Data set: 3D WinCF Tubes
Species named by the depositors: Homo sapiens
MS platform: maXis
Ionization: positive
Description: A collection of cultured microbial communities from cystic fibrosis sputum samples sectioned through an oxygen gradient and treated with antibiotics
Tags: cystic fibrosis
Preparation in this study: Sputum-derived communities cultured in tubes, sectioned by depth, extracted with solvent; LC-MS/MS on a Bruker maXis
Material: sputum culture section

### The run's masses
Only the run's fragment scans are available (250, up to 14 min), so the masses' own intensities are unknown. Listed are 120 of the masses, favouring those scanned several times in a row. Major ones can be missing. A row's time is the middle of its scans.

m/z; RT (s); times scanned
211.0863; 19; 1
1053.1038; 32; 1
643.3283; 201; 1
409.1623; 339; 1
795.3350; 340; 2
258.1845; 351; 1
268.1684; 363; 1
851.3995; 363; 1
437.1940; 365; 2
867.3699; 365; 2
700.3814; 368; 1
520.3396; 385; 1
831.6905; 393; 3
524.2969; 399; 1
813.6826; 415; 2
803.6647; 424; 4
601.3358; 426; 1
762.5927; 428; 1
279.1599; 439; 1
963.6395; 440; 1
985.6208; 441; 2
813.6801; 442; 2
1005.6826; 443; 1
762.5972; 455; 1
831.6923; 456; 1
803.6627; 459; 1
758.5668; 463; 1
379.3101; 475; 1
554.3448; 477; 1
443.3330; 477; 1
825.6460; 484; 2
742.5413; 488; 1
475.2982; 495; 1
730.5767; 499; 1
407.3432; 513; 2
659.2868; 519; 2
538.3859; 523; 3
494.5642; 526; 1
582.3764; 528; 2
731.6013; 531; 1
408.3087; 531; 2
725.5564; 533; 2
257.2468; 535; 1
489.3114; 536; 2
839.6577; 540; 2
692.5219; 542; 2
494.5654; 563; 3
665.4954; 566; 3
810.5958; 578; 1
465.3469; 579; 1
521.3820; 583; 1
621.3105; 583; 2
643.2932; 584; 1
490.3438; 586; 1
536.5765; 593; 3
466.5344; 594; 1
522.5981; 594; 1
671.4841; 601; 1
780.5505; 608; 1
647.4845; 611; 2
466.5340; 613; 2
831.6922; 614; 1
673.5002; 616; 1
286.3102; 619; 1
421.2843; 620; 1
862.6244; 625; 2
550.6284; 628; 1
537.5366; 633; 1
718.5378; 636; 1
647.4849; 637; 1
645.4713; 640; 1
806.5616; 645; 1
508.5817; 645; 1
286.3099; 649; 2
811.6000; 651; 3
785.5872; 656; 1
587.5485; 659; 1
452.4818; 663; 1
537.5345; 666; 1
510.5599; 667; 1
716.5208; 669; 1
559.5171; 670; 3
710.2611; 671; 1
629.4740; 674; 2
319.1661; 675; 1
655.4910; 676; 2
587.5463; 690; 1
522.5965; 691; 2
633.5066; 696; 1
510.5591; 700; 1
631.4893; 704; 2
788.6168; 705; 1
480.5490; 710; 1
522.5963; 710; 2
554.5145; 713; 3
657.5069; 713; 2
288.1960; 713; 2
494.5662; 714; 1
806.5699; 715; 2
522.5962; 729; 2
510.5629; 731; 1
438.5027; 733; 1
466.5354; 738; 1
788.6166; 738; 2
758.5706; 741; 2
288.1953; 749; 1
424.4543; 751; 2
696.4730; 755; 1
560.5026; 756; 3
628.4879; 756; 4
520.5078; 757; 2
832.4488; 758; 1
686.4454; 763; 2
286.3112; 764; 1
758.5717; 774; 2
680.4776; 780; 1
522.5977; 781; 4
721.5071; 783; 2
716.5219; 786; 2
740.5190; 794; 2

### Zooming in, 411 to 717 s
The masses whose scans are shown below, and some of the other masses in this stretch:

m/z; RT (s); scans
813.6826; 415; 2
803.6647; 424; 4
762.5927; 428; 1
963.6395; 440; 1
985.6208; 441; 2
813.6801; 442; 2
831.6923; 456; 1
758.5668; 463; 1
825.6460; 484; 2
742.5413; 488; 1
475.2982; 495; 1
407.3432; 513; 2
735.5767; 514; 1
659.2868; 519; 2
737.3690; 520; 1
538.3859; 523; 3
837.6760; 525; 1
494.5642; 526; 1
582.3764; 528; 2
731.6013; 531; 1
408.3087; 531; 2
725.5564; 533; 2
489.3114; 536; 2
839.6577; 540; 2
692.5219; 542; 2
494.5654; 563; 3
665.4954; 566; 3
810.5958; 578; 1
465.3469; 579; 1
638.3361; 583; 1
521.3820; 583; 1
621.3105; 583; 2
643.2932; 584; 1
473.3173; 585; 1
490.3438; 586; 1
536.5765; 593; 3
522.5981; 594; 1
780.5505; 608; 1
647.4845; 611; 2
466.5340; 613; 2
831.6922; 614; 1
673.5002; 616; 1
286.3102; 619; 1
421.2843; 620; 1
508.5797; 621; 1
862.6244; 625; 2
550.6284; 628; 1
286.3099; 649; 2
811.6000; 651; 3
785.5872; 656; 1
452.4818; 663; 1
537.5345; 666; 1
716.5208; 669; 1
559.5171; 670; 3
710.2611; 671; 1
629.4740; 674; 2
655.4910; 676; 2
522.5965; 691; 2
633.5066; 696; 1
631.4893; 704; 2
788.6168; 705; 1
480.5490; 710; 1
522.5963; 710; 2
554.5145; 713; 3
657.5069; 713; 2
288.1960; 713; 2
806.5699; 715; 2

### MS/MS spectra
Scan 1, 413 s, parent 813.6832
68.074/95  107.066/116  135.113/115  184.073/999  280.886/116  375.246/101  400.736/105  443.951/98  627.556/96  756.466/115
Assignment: Level 3: SM 42:2;O2 | C47H93N2O6P | [M+H]+.
Annotated peaks: 135.113 = C5H15N2O2+

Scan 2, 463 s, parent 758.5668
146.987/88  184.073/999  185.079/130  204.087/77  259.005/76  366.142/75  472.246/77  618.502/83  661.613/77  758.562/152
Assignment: PC 34:2, C42H80NO8P, [M+H]+; phosphatidylcholine by its class-specific fragments.
Annotated peaks: 758.562 = C42H81NO8P+ (precursor); 618.502 = C38H68NO5+; 204.087 = C8H14NO5+

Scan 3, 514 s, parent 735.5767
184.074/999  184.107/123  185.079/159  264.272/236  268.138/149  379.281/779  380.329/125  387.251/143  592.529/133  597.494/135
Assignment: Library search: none. No formula scored well.

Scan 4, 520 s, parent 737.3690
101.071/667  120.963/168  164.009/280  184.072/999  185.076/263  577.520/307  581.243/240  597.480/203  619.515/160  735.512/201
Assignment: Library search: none. No formula scored well. Fragments with one fitting formula: 101.071 C4H9N2O+.

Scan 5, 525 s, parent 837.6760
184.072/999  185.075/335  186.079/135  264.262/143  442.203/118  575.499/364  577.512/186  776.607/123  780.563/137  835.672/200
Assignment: Best ion formula, uncertain: C49H94N2O6P+. This scan alone may not settle the call.

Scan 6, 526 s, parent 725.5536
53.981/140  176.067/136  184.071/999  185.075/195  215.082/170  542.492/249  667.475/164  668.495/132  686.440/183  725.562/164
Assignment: Tentatively the lipid SM 36:4;O2 (C41H77N2O6P, [M+H]+). This scan alone may not settle the call.
Annotated peaks: 725.562 = C41H78N2O6P+ (precursor); 668.495 = C38H71NO6P+ (loss of C3H7N); 667.475 = C37H68N2O6P+ (loss of C4H10); 542.492 = C36H64NO2+

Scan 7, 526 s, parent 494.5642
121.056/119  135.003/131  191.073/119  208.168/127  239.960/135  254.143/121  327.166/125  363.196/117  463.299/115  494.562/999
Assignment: Best ion formula, uncertain: C34H72N+. This scan alone may not settle the call. Some main peaks are unassigned, so the spectrum may be mixed.

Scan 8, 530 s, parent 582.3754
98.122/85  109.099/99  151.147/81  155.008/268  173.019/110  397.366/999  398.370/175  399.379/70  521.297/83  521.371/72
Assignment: Best ion formula, uncertain: C28H57NO9P+. Likely class: Glycerophospholipids.
Annotated peaks: 399.379 = C25H51O3+; 397.366 = C25H49O3+; 173.019 = C3H10O6P+; 151.147 = C11H19+

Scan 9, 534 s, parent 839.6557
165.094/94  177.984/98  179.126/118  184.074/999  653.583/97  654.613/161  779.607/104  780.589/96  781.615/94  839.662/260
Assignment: Tentatively the lipid PC O-40:5 (C48H88NO7P, [M+NH4]+). This scan alone may not settle the call.
Annotated peaks: 839.662 = C48H92N2O7P+ (precursor); 780.589 = C45H83NO7P+ (loss of C3H9N); 779.607 = C45H84N2O6P+ (loss of C3H8O); 179.126 = C8H19O4+

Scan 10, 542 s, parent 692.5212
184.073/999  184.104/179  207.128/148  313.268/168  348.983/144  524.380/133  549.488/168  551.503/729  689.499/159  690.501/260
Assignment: The ion is C37H75NO8P+.

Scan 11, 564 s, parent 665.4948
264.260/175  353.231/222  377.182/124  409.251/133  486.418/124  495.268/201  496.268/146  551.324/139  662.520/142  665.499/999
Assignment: Best ion formula, uncertain: C35H71NO8P+. The selected precursor is its M+1 isotope peak.

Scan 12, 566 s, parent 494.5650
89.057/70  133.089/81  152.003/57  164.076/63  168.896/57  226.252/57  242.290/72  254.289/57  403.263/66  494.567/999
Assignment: Best ion formula, uncertain: C34H72N+.

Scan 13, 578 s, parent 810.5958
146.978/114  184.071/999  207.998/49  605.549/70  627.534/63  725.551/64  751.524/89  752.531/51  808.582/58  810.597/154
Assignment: Ion C46H85NO8P+, likely [M+H]+ of C46H84NO8P; structure open. Likely class: Glycerophospholipids.
Annotated peaks: 810.597 = C46H85NO8P+ (precursor); 751.524 = C43H76O8P+ (loss of C3H9N); 725.551 = C42H78O7P+ (loss of C4H7NO); 627.534 = C41H71O4+; 605.549 = C39H73O4+

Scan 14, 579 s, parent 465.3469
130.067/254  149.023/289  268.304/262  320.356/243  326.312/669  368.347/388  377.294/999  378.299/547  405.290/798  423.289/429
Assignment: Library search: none. No formula scored well.

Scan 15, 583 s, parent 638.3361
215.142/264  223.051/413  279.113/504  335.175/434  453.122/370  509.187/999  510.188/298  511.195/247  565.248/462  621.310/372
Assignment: Best ion formula, uncertain: C33H54NO7P2+.
Annotated peaks: 621.310 = C33H51O7P2+ (loss of NH3); 565.248 = C29H43O7P2+ (loss of C4H11N); 511.195 = C25H37O7P2+; 509.187 = C25H35O7P2+; 453.122 = C21H27O7P2+; 223.051 = C11H12O3P+; 215.142 = C15H19O+
Chance of each structure for C33H50O7P2 [M+NH4]+: CC(C)(C)c1ccc(OP2OCC3(CO2)COP(=O)(Oc2ccc(C(C)(C)C)cc2C(C)(C)C)OC3)c(C(C)(C)C)c1 0.12; not listed 0.88

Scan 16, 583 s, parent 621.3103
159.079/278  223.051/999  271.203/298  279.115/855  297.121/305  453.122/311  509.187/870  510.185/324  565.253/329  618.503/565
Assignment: Best ion formula, uncertain: C33H51O7P2+.
Annotated peaks: 509.187 = C25H35O7P2+; 453.122 = C21H27O7P2+; 297.121 = C15H22O4P+; 271.203 = C19H27O+; 223.051 = C11H12O3P+; 159.079 = C11H11O+
Chance of each structure for C33H50O7P2 [M+H]+: CC(C)(C)c1ccc(OP2OCC3(CO2)COP(=O)(Oc2ccc(C(C)(C)C)cc2C(C)(C)C)OC3)c(C(C)(C)C)c1 0.10; CC(C)(C)c1ccc(OP2OCC3(CO2)COP(Oc2ccc(C(C)(C)CO)cc2C(C)(C)C)OC3)c(C(C)(C)C)c1 (in silico) 0.05; CC(C)(C)c1ccc(OP2OCC3(CO2)COP(Oc2c(O)cc(C(C)(C)C)cc2C(C)(C)C)OC3)c(C(C)(C)C)c1 (in silico) 0.04; CC(C)(C)c1ccc(OP2OCC3(CO2)COP(Oc2ccc(C(C)(C)C)cc2C(C)(C)CO)OC3)c(C(C)(C)C)c1 (in silico) 0.03; not listed 0.78

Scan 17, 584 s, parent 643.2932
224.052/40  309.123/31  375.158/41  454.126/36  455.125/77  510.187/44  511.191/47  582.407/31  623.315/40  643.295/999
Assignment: Best ion formula, uncertain: C33H50NaO7P2+. This ion alone may not settle the call.

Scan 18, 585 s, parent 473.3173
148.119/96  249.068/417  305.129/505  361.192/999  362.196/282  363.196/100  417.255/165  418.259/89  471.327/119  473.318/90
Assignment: Ion C29H46O3P+, likely [M+H]+ of C29H45O3P; structure open. Likely class: Benzene and substituted derivatives.
Annotated peaks: 473.318 = C29H46O3P+ (precursor); 417.255 = C25H38O3P+ (loss of C4H8); 361.192 = C21H30O3P+; 305.129 = C17H22O3P+
Chance of each structure for C29H45O3P [M+H]+: CC(C)(C)c1ccc(OP(C)(=O)Oc2ccc(C(C)(C)C)cc2C(C)(C)C)c(C(C)(C)C)c1 0.25; bis(2,4-ditert-butylphenyl) methyl phosphite, COP(Oc1ccc(C(C)(C)C)cc1C(C)(C)C)Oc1ccc(C(C)(C)C)cc1C(C)(C)C 0.14; Cc1cc(C(C)(C)C)c(OP(O)Oc2ccc(C(C)(C)C)cc2C(C)(C)C)c(C(C)(C)C)c1 0.11; not listed 0.50

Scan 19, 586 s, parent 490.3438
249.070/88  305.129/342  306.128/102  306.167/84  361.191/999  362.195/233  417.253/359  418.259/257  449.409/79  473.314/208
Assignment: Elutes with scan 18, and together they fit one molecule, C29H45O3P, as [M+H]+ there and [M+NH4]+ here. From this scan alone: Best ion formula, uncertain: C31H44N3O2+. This scan alone may not settle the call.
Annotated peaks: 473.314 = C31H41N2O2+ (loss of NH3); 417.253 = C27H33N2O2+ (loss of C4H11N); 361.191 = C23H25N2O2+; 305.129 = C19H17N2O2+

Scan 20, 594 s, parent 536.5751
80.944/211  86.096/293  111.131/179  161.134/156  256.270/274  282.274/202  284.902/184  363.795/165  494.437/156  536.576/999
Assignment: Best ion formula, uncertain: C36H74NO+. This scan alone may not settle the call. Some main peaks are unassigned, so the spectrum may be mixed.

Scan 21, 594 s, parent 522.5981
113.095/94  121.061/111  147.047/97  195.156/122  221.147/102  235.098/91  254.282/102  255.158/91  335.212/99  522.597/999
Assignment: Best ion formula, uncertain: C36H76N+.

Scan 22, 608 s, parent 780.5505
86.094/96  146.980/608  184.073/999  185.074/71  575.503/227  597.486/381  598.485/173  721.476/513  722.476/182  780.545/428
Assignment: Best ion formula, uncertain: C42H80NNaO8P+. Likely class: Glycerophospholipids.
Annotated peaks: 780.545 = C42H80NNaO8P+ (precursor); 721.476 = C39H71NaO8P+ (loss of C3H9N); 146.980 = C2H5NaO4P+

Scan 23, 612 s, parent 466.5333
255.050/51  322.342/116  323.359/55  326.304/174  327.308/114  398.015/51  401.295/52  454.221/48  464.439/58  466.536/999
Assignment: Best ion formula, uncertain: C32H68N+. This scan alone may not settle the call.

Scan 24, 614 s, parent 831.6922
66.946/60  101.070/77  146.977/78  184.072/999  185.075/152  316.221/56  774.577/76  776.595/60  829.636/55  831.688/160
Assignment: Tentatively the lipid SM 42:0;O4 (C47H97N2O8P, [M+H-H2O]+).
Annotated peaks: 831.688 = C47H96N2O7P+ (precursor); 101.070 = C4H9N2O+

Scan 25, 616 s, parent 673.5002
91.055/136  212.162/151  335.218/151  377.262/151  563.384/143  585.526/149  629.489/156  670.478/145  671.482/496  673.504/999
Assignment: Best ion formula, uncertain: C39H70NaO7+. This ion alone may not settle the call.

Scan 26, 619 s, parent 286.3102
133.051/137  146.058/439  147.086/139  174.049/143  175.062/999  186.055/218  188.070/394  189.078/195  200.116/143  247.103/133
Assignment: Best ion formula, uncertain: C18H40NO+. Some main peaks are unassigned, so the spectrum may be mixed.

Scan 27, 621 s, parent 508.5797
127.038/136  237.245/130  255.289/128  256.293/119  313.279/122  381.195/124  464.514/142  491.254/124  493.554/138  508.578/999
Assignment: Best ion formula, uncertain: C35H74N+.

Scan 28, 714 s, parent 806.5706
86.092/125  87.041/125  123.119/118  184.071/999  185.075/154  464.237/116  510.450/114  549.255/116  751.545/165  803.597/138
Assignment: PC 38:6, C46H80NO8P, [M+H]+; phosphatidylcholine by its class-specific fragments.
Annotated peaks: 510.450 = C31H60NO4+; 464.237 = C21H39NO8P+

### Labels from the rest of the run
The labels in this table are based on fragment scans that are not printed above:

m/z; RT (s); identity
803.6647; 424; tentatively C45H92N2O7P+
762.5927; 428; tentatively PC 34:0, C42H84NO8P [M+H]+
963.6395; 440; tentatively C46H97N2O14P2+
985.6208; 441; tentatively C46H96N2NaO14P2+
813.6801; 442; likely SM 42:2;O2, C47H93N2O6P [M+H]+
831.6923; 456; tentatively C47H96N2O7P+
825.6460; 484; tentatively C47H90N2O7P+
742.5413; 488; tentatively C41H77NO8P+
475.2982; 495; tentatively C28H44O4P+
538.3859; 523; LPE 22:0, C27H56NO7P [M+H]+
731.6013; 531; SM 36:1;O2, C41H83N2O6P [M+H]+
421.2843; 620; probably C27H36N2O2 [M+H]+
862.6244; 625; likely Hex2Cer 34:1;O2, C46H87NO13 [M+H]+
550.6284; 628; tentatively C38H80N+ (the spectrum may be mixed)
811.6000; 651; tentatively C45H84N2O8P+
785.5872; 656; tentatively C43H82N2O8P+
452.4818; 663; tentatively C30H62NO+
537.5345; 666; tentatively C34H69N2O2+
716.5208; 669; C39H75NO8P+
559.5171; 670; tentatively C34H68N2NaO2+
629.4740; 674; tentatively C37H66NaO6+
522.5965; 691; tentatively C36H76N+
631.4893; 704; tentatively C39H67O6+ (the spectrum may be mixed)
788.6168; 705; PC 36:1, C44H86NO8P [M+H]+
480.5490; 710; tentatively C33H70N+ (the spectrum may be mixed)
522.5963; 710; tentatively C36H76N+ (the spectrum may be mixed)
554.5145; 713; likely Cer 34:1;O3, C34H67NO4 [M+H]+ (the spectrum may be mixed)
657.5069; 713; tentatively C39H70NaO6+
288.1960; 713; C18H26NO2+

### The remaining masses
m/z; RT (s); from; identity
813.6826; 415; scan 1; SM 42:2;O2, C47H93N2O6P [M+H]+
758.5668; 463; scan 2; PC 34:2, C42H80NO8P [M+H]+
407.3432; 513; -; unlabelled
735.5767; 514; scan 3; unlabelled
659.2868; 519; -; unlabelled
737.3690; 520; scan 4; unlabelled
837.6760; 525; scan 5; tentatively C49H94N2O6P+
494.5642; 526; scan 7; tentatively C34H72N+ (the spectrum may be mixed)
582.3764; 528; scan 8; tentatively C28H57NO9P+
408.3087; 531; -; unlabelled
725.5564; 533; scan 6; tentatively SM 36:4;O2, C41H77N2O6P [M+H]+
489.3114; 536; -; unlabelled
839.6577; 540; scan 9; tentatively PC O-40:5, C48H88NO7P [M+NH4]+
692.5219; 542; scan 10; probably C37H75NO8P+
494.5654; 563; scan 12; tentatively C34H72N+
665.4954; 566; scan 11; perhaps an isotope peak of C35H71NO8P+
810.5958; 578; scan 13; probably C46H84NO8P [M+H]+
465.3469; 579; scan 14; unlabelled
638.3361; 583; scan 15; tentatively C33H54NO7P2+
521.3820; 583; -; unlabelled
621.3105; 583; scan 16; tentatively C33H51O7P2+
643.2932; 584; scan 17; tentatively C33H50NaO7P2+
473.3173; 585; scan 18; probably C29H45O3P [M+H]+
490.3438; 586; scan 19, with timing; tentatively C31H44N3O2+, though it may just be [M+NH4]+ of the molecule that gives 473.3173 (C29H45O3P)
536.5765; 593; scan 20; tentatively C36H74NO+ (the spectrum may be mixed)
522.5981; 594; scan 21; tentatively C36H76N+
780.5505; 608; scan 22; tentatively C42H80NNaO8P+
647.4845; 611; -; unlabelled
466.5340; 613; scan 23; tentatively C32H68N+
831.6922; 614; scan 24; tentatively SM 42:0;O4, C47H97N2O8P [M+H-H2O]+
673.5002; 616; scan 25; tentatively C39H70NaO7+
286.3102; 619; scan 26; tentatively C18H40NO+ (the spectrum may be mixed)
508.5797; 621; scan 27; tentatively C35H74N+
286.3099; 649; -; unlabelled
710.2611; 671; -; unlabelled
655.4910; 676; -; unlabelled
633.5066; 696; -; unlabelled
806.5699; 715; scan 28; PC 38:6, C46H80NO8P [M+H]+